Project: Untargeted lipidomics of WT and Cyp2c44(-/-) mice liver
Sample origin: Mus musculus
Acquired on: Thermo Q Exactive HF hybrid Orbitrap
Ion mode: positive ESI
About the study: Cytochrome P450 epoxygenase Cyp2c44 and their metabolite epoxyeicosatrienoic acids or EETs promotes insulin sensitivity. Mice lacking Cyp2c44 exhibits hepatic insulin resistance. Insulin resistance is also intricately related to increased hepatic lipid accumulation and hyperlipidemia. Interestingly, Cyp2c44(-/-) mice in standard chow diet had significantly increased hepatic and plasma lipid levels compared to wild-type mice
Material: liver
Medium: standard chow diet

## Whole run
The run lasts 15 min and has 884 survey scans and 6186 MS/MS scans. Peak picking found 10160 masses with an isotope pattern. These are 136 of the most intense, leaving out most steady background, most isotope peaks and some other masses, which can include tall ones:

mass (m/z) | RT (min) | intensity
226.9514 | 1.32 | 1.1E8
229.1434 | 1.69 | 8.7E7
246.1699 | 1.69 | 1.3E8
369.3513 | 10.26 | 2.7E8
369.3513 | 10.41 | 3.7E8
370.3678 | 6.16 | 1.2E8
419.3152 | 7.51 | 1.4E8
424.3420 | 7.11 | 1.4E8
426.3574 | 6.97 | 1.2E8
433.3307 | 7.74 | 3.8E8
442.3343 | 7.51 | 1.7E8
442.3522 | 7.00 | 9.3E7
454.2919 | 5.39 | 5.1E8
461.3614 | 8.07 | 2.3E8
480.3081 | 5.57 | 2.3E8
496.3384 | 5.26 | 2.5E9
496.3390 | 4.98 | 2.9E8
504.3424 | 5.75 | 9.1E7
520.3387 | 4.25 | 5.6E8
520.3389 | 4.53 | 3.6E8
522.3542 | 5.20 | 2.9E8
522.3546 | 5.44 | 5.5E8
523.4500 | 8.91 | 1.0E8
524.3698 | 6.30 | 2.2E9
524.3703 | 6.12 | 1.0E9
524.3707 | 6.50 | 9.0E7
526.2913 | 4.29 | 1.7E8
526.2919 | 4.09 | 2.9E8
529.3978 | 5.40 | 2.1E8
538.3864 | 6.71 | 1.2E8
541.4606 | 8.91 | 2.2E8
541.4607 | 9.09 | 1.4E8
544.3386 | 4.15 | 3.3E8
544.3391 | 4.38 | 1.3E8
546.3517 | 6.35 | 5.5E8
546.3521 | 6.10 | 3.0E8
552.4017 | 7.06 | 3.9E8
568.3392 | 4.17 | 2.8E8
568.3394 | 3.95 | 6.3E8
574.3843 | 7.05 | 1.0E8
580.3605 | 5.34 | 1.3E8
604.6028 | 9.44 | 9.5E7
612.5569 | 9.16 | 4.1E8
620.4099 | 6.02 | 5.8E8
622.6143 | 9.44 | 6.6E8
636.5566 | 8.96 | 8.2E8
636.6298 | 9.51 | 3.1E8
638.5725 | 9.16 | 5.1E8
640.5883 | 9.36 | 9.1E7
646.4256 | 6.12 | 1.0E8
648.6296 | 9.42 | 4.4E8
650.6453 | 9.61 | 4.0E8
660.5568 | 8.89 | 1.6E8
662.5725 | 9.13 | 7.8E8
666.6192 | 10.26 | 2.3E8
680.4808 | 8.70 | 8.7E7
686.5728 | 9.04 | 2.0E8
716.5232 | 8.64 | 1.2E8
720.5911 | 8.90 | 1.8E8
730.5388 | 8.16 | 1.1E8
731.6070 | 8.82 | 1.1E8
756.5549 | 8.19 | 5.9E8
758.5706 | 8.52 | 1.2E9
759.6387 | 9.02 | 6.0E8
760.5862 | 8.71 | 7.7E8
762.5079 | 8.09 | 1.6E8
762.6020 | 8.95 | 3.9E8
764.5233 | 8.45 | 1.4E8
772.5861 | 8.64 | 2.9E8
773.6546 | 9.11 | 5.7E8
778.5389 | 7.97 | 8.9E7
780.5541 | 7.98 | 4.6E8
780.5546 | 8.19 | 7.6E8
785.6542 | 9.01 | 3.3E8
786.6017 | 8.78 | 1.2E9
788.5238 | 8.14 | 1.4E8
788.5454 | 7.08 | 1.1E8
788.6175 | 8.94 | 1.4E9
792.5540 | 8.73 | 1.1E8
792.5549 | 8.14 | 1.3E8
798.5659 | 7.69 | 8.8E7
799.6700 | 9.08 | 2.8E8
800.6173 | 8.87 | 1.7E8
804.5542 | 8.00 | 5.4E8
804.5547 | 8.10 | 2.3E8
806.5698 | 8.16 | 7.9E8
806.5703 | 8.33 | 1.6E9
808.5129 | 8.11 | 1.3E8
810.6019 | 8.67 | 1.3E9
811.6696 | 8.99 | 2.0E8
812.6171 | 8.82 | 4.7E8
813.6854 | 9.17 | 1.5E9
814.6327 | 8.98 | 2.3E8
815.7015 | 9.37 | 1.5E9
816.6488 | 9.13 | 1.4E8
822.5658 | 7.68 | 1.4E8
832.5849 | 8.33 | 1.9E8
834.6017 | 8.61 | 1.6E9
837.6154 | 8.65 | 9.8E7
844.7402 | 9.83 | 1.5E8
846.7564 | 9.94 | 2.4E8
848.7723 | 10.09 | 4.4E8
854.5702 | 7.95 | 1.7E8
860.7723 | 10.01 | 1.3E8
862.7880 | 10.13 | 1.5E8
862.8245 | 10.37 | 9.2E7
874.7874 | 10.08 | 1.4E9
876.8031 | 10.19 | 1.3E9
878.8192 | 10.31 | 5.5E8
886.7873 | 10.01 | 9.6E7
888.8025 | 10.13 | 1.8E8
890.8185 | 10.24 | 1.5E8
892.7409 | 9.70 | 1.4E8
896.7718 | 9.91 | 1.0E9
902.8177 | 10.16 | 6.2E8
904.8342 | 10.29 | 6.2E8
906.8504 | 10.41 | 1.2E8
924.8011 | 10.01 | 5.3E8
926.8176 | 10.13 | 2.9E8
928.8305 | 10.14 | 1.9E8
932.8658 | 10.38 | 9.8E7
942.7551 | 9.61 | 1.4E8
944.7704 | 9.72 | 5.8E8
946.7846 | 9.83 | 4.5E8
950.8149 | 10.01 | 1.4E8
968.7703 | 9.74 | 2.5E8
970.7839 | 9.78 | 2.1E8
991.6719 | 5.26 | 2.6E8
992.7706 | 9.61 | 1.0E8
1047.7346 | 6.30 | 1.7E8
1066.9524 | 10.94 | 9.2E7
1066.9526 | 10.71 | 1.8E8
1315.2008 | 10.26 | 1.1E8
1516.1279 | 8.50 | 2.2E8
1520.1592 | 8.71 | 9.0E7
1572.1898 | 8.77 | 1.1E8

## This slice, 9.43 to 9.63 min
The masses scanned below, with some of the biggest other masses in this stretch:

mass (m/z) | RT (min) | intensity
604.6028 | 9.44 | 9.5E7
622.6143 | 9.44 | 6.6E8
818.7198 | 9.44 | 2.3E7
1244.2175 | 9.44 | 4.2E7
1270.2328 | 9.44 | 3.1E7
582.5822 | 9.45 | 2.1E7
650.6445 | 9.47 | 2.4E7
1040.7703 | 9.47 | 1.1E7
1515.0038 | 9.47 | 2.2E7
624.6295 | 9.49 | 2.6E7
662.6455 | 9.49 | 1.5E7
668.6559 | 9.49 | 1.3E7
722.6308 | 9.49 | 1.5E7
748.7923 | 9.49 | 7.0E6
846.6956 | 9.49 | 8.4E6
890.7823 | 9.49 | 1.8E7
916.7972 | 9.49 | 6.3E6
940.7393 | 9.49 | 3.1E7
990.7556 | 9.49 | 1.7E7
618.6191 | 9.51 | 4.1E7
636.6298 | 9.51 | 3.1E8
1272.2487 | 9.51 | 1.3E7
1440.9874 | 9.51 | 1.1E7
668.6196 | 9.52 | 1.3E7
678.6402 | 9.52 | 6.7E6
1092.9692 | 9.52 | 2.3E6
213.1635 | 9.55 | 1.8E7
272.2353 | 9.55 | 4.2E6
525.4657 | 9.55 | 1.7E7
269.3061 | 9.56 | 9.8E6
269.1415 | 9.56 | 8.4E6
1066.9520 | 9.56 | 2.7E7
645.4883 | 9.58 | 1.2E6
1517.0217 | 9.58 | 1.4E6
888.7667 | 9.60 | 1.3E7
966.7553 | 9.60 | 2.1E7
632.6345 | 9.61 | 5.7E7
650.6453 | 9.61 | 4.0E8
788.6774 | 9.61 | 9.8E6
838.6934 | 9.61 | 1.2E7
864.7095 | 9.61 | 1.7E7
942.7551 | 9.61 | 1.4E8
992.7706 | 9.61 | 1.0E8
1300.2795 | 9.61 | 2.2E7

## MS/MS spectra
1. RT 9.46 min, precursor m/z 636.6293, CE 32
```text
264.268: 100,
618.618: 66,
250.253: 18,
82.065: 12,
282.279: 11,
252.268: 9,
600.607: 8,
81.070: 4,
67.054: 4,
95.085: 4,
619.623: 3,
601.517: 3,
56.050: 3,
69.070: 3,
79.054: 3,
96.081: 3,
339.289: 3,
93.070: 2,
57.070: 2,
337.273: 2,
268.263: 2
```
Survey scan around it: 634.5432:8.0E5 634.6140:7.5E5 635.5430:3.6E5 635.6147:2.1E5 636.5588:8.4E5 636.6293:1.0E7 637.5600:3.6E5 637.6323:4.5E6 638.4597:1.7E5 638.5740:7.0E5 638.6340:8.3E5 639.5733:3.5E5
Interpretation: ceramide; Cer 18:1;O2/23:0; C41H81NO3; [M+H]+. Double-bond positions are not determined.
Annotated peaks:
m/z 81.070 C6H9+
m/z 82.065 C5H8N+
m/z 250.253 C17H32N+
m/z 252.268 C17H34N+
m/z 264.268 C18H34N+
m/z 282.279 C18H36NO+
m/z 600.607 C41H78NO+
m/z 618.618 C41H80NO2+

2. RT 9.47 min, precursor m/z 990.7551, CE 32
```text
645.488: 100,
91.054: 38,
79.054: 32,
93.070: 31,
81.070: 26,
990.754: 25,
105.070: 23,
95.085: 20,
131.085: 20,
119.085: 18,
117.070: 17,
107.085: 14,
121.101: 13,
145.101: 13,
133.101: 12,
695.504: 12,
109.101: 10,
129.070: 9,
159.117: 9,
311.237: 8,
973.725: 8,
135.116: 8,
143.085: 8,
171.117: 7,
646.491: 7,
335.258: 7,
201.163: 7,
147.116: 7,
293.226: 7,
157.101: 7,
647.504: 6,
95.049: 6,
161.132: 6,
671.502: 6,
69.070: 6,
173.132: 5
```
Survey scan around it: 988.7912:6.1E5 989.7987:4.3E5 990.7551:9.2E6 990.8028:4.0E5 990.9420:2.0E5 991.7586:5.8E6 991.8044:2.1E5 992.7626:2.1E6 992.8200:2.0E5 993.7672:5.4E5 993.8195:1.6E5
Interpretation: Likely formula C65H96O6 ([M+NH4]+, ion C65H100NO6+). Likely class: Glycerolipids.
Annotated peaks:
m/z 69.070 C5H9+
m/z 79.054 C6H7+
m/z 81.070 C6H9+
m/z 91.054 C7H7+
m/z 93.070 C7H9+
m/z 95.049 C6H7O+
m/z 95.085 C7H11+
m/z 105.070 C8H9+
m/z 107.085 C8H11+
m/z 109.101 C8H13+
m/z 117.070 C9H9+
m/z 119.085 C9H11+
m/z 129.070 C10H9+
m/z 131.085 C10H11+
m/z 133.101 C10H13+
m/z 135.116 C10H15+
m/z 143.085 C11H11+
m/z 145.101 C11H13+
m/z 147.116 C11H15+
m/z 157.101 C12H13+
m/z 159.117 C12H15+
m/z 161.132 C12H17+
m/z 171.117 C13H15+
m/z 173.132 C13H17+
m/z 201.163 C15H21+
m/z 293.226 C22H29+
m/z 311.237 C22H31O+
m/z 335.258 C21H35O3+
m/z 645.488 C43H65O4+
m/z 647.504 C43H67O4+
m/z 671.502 C45H67O4+
m/z 695.504 C47H67O4+
m/z 973.725 C65H97O6+
m/z 990.754 precursor

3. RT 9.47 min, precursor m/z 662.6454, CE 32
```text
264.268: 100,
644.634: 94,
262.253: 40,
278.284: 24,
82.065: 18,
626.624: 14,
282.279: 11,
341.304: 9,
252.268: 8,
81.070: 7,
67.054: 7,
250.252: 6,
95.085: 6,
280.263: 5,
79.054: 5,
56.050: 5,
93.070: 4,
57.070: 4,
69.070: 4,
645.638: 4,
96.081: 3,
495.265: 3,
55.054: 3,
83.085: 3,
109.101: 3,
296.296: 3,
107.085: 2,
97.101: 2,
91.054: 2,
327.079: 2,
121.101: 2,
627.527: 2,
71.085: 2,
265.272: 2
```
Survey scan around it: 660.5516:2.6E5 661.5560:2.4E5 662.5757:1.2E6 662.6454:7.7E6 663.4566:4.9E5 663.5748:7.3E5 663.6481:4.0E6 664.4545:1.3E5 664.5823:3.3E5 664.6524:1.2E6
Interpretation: Level 3: Cer 43:2;O2 | C43H83NO3 | [M+H]+. Sum composition; the individual chains are not resolved.
Annotated peaks:
m/z 56.050 C3H6N+
m/z 57.070 C4H9+
m/z 67.054 C5H7+
m/z 69.070 C5H9+
m/z 79.054 C6H7+
m/z 81.070 C6H9+
m/z 82.065 C5H8N+
m/z 93.070 C7H9+
m/z 95.085 C7H11+
m/z 250.252 C17H32N+
m/z 252.268 C17H34N+
m/z 262.253 C18H32N+
m/z 264.268 C18H34N+
m/z 278.284 C19H36N+
m/z 280.263 C18H34NO+
m/z 282.279 C18H36NO+
m/z 341.304 C21H41O3+
m/z 626.624 C43H80NO+
m/z 644.634 C43H82NO2+

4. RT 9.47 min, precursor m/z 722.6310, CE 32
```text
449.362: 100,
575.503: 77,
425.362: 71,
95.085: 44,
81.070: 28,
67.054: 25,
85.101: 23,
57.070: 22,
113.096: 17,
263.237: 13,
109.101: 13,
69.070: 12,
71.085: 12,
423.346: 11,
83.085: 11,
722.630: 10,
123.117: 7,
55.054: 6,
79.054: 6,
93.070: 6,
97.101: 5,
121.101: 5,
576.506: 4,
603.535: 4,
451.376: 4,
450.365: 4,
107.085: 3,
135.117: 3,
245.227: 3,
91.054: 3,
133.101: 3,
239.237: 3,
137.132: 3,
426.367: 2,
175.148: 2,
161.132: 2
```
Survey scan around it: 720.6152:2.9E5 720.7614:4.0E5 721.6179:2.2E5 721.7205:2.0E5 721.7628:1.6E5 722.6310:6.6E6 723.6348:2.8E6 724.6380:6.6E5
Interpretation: triacylglycerol; TG 41:2; C44H80O6; [M+NH4]+. Sum composition; the individual chains are not resolved.
Annotated peaks:
m/z 55.054 C4H7+
m/z 57.070 C4H9+
m/z 67.054 C5H7+
m/z 69.070 C5H9+
m/z 71.085 C5H11+
m/z 79.054 C6H7+
m/z 81.070 C6H9+
m/z 83.085 C6H11+
m/z 85.101 C6H13+
m/z 93.070 C7H9+
m/z 95.085 C7H11+
m/z 97.101 C7H13+
m/z 109.101 C8H13+
m/z 113.096 C7H13O+
m/z 263.237 C18H31O+
m/z 423.346 C26H47O4+
m/z 425.362 C26H49O4+
m/z 449.362 C28H49O4+
m/z 575.503 C37H67O4+
m/z 722.630 precursor

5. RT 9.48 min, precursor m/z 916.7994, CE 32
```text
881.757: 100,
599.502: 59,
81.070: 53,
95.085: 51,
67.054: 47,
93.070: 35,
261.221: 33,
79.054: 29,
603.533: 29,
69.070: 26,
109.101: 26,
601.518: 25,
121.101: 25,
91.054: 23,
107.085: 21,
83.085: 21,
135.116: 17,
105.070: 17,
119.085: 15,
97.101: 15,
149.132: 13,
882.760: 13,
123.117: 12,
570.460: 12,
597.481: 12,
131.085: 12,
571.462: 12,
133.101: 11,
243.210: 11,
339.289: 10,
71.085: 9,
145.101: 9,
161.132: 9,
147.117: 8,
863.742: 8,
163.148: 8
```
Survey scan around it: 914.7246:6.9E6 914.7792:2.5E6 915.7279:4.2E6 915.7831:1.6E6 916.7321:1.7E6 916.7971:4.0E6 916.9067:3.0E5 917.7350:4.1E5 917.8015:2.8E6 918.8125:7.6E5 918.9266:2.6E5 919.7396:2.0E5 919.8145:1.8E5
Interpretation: Best ion formula, uncertain: C57H106NO7+.
Annotated peaks:
m/z 67.054 C5H7+
m/z 69.070 C5H9+
m/z 71.085 C5H11+
m/z 79.054 C6H7+
m/z 81.070 C6H9+
m/z 83.085 C6H11+
m/z 91.054 C7H7+
m/z 93.070 C7H9+
m/z 95.085 C7H11+
m/z 97.101 C7H13+
m/z 105.070 C8H9+
m/z 107.085 C8H11+
m/z 109.101 C8H13+
m/z 119.085 C9H11+
m/z 131.085 C10H11+
m/z 133.101 C10H13+
m/z 135.116 C10H15+
m/z 145.101 C11H13+
m/z 147.117 C11H15+
m/z 149.132 C11H17+
m/z 161.132 C12H17+
m/z 163.148 C12H19+
m/z 243.210 C18H27+
m/z 261.221 C18H29O+
m/z 339.289 C21H39O3+
m/z 570.460 C37H62O4+•
m/z 571.462 C36H61NO4+•
m/z 599.502 C39H67O4+
m/z 601.518 C39H69O4+
m/z 603.533 C39H71O4+
m/z 863.742 C57H99O5+
m/z 881.757 C57H101O6+

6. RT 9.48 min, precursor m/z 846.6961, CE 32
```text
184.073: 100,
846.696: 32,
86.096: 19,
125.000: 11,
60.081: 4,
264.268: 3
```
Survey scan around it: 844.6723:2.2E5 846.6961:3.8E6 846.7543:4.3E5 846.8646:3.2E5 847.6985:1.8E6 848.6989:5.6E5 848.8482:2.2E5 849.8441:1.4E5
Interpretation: PC 40:0, C48H96NO8P, [M+H]+; phosphatidylcholine by its class-specific fragments.
Annotated peaks:
m/z 86.096 C5H12N+
m/z 125.000 C2H6O4P+
m/z 184.073 C5H15NO4P+
m/z 846.696 precursor

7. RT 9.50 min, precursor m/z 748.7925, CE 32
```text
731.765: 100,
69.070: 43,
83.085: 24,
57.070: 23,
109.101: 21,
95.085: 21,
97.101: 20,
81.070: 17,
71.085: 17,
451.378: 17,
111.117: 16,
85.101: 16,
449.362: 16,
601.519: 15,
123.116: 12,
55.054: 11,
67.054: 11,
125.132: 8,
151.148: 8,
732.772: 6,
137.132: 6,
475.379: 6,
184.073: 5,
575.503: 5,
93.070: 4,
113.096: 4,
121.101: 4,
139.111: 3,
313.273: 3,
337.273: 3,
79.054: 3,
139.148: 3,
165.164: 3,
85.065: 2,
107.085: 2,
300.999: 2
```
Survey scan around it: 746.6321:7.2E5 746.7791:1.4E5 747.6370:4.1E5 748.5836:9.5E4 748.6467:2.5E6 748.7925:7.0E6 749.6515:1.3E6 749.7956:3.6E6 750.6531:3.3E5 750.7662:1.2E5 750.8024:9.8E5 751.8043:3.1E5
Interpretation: Mass differences fit NH3 to 731.765. Low-mass fragments fit 151.148 C11H19+, 137.132 C10H17+, 125.132 C9H17+, 111.117 C8H15+, 109.101 C8H13+, 97.101 C7H13+, 95.085 C7H11+, 85.101 C6H13+, 83.085 C6H11+, 81.070 C6H9+, 71.085 C5H11+, 69.070 C5H9+, 67.054 C5H7+, 57.070 C4H9+, 55.054 C4H7+.

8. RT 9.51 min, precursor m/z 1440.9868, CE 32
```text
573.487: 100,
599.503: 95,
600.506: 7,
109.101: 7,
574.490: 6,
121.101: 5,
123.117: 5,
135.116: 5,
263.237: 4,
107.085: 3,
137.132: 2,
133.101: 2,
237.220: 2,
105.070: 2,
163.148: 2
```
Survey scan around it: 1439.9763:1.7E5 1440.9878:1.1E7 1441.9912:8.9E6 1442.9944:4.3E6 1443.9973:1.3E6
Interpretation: Best ion formula, uncertain: C79H144NO17P2+. Some main peaks are unassigned, so the spectrum may be mixed.

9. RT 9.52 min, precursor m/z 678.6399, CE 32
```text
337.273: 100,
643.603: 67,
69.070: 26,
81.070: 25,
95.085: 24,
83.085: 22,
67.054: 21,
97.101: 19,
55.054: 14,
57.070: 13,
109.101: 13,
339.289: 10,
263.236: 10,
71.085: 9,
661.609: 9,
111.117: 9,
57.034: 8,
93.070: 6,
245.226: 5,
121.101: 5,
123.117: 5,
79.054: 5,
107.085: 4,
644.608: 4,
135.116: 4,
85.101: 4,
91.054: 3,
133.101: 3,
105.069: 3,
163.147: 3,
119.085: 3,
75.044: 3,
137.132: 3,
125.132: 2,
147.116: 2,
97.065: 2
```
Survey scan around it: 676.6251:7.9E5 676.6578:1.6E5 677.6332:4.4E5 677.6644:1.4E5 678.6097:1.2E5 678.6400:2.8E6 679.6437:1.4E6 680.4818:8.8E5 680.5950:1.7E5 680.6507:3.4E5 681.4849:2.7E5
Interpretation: Likely formula C43H80O4 ([M+NH4]+, ion C43H84NO4+). Likely class: Glycerolipids.
Annotated peaks:
m/z 55.054 C4H7+
m/z 57.034 C3H5O+
m/z 57.070 C4H9+
m/z 67.054 C5H7+
m/z 69.070 C5H9+
m/z 71.085 C5H11+
m/z 79.054 C6H7+
m/z 81.070 C6H9+
m/z 83.085 C6H11+
m/z 93.070 C7H9+
m/z 95.085 C7H11+
m/z 97.101 C7H13+
m/z 107.085 C8H11+
m/z 109.101 C8H13+
m/z 111.117 C8H15+
m/z 245.226 C18H29+
m/z 263.236 C18H31O+
m/z 337.273 C21H37O3+
m/z 339.289 C21H39O3+
m/z 643.603 C43H79O3+
m/z 661.609 C43H81O4+

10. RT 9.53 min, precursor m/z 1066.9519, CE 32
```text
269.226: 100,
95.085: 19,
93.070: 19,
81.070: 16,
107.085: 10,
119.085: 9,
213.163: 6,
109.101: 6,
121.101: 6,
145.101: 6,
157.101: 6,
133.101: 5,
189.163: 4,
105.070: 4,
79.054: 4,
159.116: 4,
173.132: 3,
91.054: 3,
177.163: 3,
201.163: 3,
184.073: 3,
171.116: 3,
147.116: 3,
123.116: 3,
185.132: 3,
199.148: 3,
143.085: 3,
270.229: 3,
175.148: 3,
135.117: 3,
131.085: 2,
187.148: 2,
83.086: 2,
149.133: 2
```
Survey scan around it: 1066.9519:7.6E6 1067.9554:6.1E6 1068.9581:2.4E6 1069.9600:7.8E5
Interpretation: Tentatively VAE 16:0, CCCCCCCCCCCCCCCC(=O)OCC=C(C)C=CC=C(C)C=CC1=C(C)CCCC1(C)C or a related isomer (C36H60O2, [2M+NH4]+). Another ion of the same compound would help confirm this.
Annotated peaks:
m/z 81.070 C6H9+
m/z 93.070 C7H9+
m/z 95.085 C7H11+
m/z 105.070 C8H9+
m/z 107.085 C8H11+
m/z 109.101 C8H13+
m/z 119.085 C9H11+
m/z 133.101 C10H13+
m/z 145.101 C11H13+
m/z 157.101 C12H13+
m/z 189.163 C14H21+
m/z 213.163 C16H21+
m/z 269.226 C20H29+

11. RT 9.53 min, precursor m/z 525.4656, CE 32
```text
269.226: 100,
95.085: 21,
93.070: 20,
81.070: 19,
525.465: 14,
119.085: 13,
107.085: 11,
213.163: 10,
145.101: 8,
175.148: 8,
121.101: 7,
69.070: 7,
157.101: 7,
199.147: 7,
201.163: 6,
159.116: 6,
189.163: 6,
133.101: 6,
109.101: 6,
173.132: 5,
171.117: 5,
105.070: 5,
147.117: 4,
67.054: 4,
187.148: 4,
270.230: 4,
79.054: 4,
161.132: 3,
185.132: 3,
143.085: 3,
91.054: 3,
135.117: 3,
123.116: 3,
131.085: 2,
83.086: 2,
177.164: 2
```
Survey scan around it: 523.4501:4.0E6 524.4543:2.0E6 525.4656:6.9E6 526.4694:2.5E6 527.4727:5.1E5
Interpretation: Comes out with scan 10, and together they fit one molecule, C36H60O2, as [2M+NH4]+ there and [M+H]+ here. Tentatively VAE 16:0, CCCCCCCCCCCCCCCC(=O)OCC=C(C)C=CC=C(C)C=CC1=C(C)CCCC1(C)C or a related isomer (C36H60O2, [M+H]+). Likely class: Prenol lipids.
Annotated peaks:
m/z 67.054 C5H7+
m/z 69.070 C5H9+
m/z 81.070 C6H9+
m/z 93.070 C7H9+
m/z 95.085 C7H11+
m/z 105.070 C8H9+
m/z 107.085 C8H11+
m/z 109.101 C8H13+
m/z 119.085 C9H11+
m/z 133.101 C10H13+
m/z 145.101 C11H13+
m/z 147.117 C11H15+
m/z 157.101 C12H13+
m/z 159.116 C12H15+
m/z 171.117 C13H15+
m/z 173.132 C13H17+
m/z 175.148 C13H19+
m/z 187.148 C14H19+
m/z 189.163 C14H21+
m/z 199.147 C15H19+
m/z 201.163 C15H21+
m/z 213.163 C16H21+
m/z 269.226 C20H29+
m/z 525.465 precursor

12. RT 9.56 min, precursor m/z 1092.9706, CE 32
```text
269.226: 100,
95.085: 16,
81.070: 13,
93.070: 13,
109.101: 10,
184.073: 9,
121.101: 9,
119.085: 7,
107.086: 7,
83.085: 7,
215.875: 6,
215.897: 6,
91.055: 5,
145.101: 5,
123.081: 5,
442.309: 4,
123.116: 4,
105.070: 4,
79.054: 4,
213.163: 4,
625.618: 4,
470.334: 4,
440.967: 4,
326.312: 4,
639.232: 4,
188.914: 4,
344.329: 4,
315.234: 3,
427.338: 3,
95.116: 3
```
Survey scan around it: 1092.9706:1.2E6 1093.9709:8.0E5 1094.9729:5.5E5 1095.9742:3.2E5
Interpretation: Low-mass fragments fit 145.101 C11H13+, 119.085 C9H11+, 109.101 C8H13+, 107.086 C8H11+, 95.085 C7H11+, 93.070 C7H9+, 91.055 C7H7+, 83.085 C6H11+, 81.070 C6H9+.

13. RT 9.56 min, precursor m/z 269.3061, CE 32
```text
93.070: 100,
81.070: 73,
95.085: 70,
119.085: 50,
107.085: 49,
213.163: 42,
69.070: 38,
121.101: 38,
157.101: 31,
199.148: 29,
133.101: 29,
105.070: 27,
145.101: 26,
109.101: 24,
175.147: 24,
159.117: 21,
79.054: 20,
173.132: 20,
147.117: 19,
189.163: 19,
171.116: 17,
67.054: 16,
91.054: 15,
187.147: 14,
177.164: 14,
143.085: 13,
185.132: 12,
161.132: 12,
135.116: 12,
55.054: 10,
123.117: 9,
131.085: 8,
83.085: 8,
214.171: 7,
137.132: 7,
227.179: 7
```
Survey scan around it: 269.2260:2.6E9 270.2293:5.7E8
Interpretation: Low-mass fragments fit 69.070 C5H9+, 67.054 C5H7+, 55.054 C4H7+. The spectrum may be mixed.

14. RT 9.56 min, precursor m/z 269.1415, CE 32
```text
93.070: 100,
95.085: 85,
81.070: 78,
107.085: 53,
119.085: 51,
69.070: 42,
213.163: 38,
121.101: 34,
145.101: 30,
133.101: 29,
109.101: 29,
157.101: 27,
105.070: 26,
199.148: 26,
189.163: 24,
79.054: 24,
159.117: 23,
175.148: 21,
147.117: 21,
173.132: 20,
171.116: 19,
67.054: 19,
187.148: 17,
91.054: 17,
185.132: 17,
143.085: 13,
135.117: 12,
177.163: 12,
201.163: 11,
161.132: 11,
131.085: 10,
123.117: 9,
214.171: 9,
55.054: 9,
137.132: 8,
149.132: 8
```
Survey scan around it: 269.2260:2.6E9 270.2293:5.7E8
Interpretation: Low-mass fragments fit 173.132 C13H17+, 161.132 C12H17+, 159.117 C12H15+, 149.132 C11H17+, 147.117 C11H15+, 145.101 C11H13+, 137.132 C10H17+, 135.117 C10H15+, 133.101 C10H13+, 131.085 C10H11+, 119.085 C9H11+, 109.101 C8H13+, 107.085 C8H11+, 105.070 C8H9+, 95.085 C7H11+, 93.070 C7H9+, 91.054 C7H7+, 81.070 C6H9+, 79.054 C6H7+, 69.070 C5H9+, 67.054 C5H7+, 55.054 C4H7+. Commonly read as 91.054 (benzyl or tropylium), though other structures fit. The spectrum may be mixed.

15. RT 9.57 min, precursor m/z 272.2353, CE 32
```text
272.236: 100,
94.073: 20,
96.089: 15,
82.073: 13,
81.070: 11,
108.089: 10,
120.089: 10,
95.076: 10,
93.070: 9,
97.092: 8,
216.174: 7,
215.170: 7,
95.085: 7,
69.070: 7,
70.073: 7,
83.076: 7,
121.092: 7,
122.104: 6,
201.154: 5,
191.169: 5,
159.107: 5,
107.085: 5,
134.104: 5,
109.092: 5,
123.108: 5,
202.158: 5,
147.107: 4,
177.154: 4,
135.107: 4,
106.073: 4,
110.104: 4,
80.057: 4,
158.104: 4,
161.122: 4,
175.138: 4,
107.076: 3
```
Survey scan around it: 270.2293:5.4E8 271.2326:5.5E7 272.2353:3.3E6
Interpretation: Low-mass fragments fit 107.085 C8H11+, 95.085 C7H11+, 93.070 C7H9+, 81.070 C6H9+, 69.070 C5H9+.

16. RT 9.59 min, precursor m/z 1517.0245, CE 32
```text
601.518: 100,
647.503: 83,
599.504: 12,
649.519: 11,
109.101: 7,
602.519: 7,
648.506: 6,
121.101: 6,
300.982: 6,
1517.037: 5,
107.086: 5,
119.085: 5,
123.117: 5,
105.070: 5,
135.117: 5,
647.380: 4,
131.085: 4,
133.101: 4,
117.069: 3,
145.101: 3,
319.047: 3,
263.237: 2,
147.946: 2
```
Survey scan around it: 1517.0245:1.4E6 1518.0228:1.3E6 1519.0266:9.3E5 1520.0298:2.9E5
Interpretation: Best ion formula, uncertain: C85H148NO17P2+. Some main peaks are unassigned, so the spectrum may be mixed.

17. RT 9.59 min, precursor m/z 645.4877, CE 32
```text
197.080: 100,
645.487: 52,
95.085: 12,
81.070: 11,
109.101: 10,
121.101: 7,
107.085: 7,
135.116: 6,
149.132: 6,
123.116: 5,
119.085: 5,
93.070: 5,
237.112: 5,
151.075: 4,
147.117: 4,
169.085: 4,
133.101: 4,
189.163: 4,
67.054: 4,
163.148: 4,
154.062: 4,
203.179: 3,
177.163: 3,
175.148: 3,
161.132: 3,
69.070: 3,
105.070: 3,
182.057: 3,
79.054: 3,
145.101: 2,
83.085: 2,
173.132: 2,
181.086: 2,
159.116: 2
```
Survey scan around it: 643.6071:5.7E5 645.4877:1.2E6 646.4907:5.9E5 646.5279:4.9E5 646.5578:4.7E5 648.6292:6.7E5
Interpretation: Ranked ion formulas (unconfirmed): C43H65O4+ 0.37. Low-mass fragments fit 149.132 C11H17+, 135.116 C10H15+, 109.101 C8H13+, 107.085 C8H11+, 95.085 C7H11+, 81.070 C6H9+.

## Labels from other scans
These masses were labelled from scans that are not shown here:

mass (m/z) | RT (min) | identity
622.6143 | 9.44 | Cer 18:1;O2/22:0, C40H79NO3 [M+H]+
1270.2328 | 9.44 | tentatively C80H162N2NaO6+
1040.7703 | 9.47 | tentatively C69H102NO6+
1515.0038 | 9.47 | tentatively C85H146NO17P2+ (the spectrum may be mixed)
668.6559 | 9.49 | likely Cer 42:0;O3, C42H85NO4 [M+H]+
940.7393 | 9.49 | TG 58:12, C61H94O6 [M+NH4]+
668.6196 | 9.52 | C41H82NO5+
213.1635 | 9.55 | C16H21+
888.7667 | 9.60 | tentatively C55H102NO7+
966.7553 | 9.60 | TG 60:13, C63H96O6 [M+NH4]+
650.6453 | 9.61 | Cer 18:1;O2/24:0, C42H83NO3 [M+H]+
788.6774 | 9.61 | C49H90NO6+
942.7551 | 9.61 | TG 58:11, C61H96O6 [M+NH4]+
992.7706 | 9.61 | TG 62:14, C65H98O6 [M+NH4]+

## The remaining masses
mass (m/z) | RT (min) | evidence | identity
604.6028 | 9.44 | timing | probably [M+H-H2O]+ of the molecule that gives 622.6143 (Cer 18:1;O2/22:0)
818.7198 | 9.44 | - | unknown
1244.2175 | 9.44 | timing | probably [2M+H]+ of the molecule that gives 622.6143 (Cer 18:1;O2/22:0)
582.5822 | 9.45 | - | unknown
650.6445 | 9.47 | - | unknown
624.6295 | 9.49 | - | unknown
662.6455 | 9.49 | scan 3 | Cer 43:2;O2, C43H83NO3 [M+H]+
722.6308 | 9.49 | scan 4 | TG 41:2, C44H80O6 [M+NH4]+
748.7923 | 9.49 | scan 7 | unknown
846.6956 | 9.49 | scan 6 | PC 40:0, C48H96NO8P [M+H]+
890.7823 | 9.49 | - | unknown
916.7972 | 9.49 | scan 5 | tentatively C57H106NO7+
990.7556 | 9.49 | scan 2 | probably C65H96O6 [M+NH4]+
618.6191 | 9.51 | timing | probably [M+H-H2O]+ of the molecule that gives 636.6298 (Cer 18:1;O2/23:0)
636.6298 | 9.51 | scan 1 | Cer 18:1;O2/23:0, C41H81NO3 [M+H]+
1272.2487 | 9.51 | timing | probably [2M+H]+ of the molecule that gives 636.6298 (Cer 18:1;O2/23:0)
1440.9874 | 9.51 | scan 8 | tentatively C79H144NO17P2+ (the spectrum may be mixed)
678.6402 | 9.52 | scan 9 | probably C43H80O4 [M+NH4]+
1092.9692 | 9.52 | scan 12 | unknown
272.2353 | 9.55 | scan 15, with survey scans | probably an isotope peak of 269.2260
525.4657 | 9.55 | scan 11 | tentatively VAE 16:0 or an isomer, C36H60O2 [M+H]+
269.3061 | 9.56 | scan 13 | unknown
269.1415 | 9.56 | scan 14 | unknown
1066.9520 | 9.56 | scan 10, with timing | probably [2M+NH4]+ of the molecule that gives 525.4657 (tentatively VAE 16:0 or an isomer)
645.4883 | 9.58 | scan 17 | unknown
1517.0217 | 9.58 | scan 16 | tentatively C85H148NO17P2+ (the spectrum may be mixed)
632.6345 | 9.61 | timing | probably [M+H-H2O]+ of the molecule that gives 650.6453 (Cer 18:1;O2/24:0)
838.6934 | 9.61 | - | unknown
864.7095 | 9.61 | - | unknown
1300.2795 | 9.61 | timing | probably [2M+H]+ of the molecule that gives 650.6453 (Cer 18:1;O2/24:0)

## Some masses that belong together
- At 9.44 min, 3 masses probably come from one molecule, Cer 18:1;O2/22:0 (C40H79NO3): 622.6143 [M+H]+, 604.6028 [M+H-H2O]+ and 1244.2175 [2M+H]+.
- At 9.51 min, 3 masses probably come from one molecule, Cer 18:1;O2/23:0 (C41H81NO3): 636.6298 [M+H]+, 618.6191 [M+H-H2O]+ and 1272.2487 [2M+H]+.
- At 9.55 min, 2 masses probably come from one molecule, tentatively VAE 16:0 or an isomer (C36H60O2): 525.4657 [M+H]+ and 1066.9520 [2M+NH4]+.
- At 9.61 min, 3 masses probably come from one molecule, Cer 18:1;O2/24:0 (C42H83NO3): 650.6453 [M+H]+, 632.6345 [M+H-H2O]+ and 1300.2795 [2M+H]+.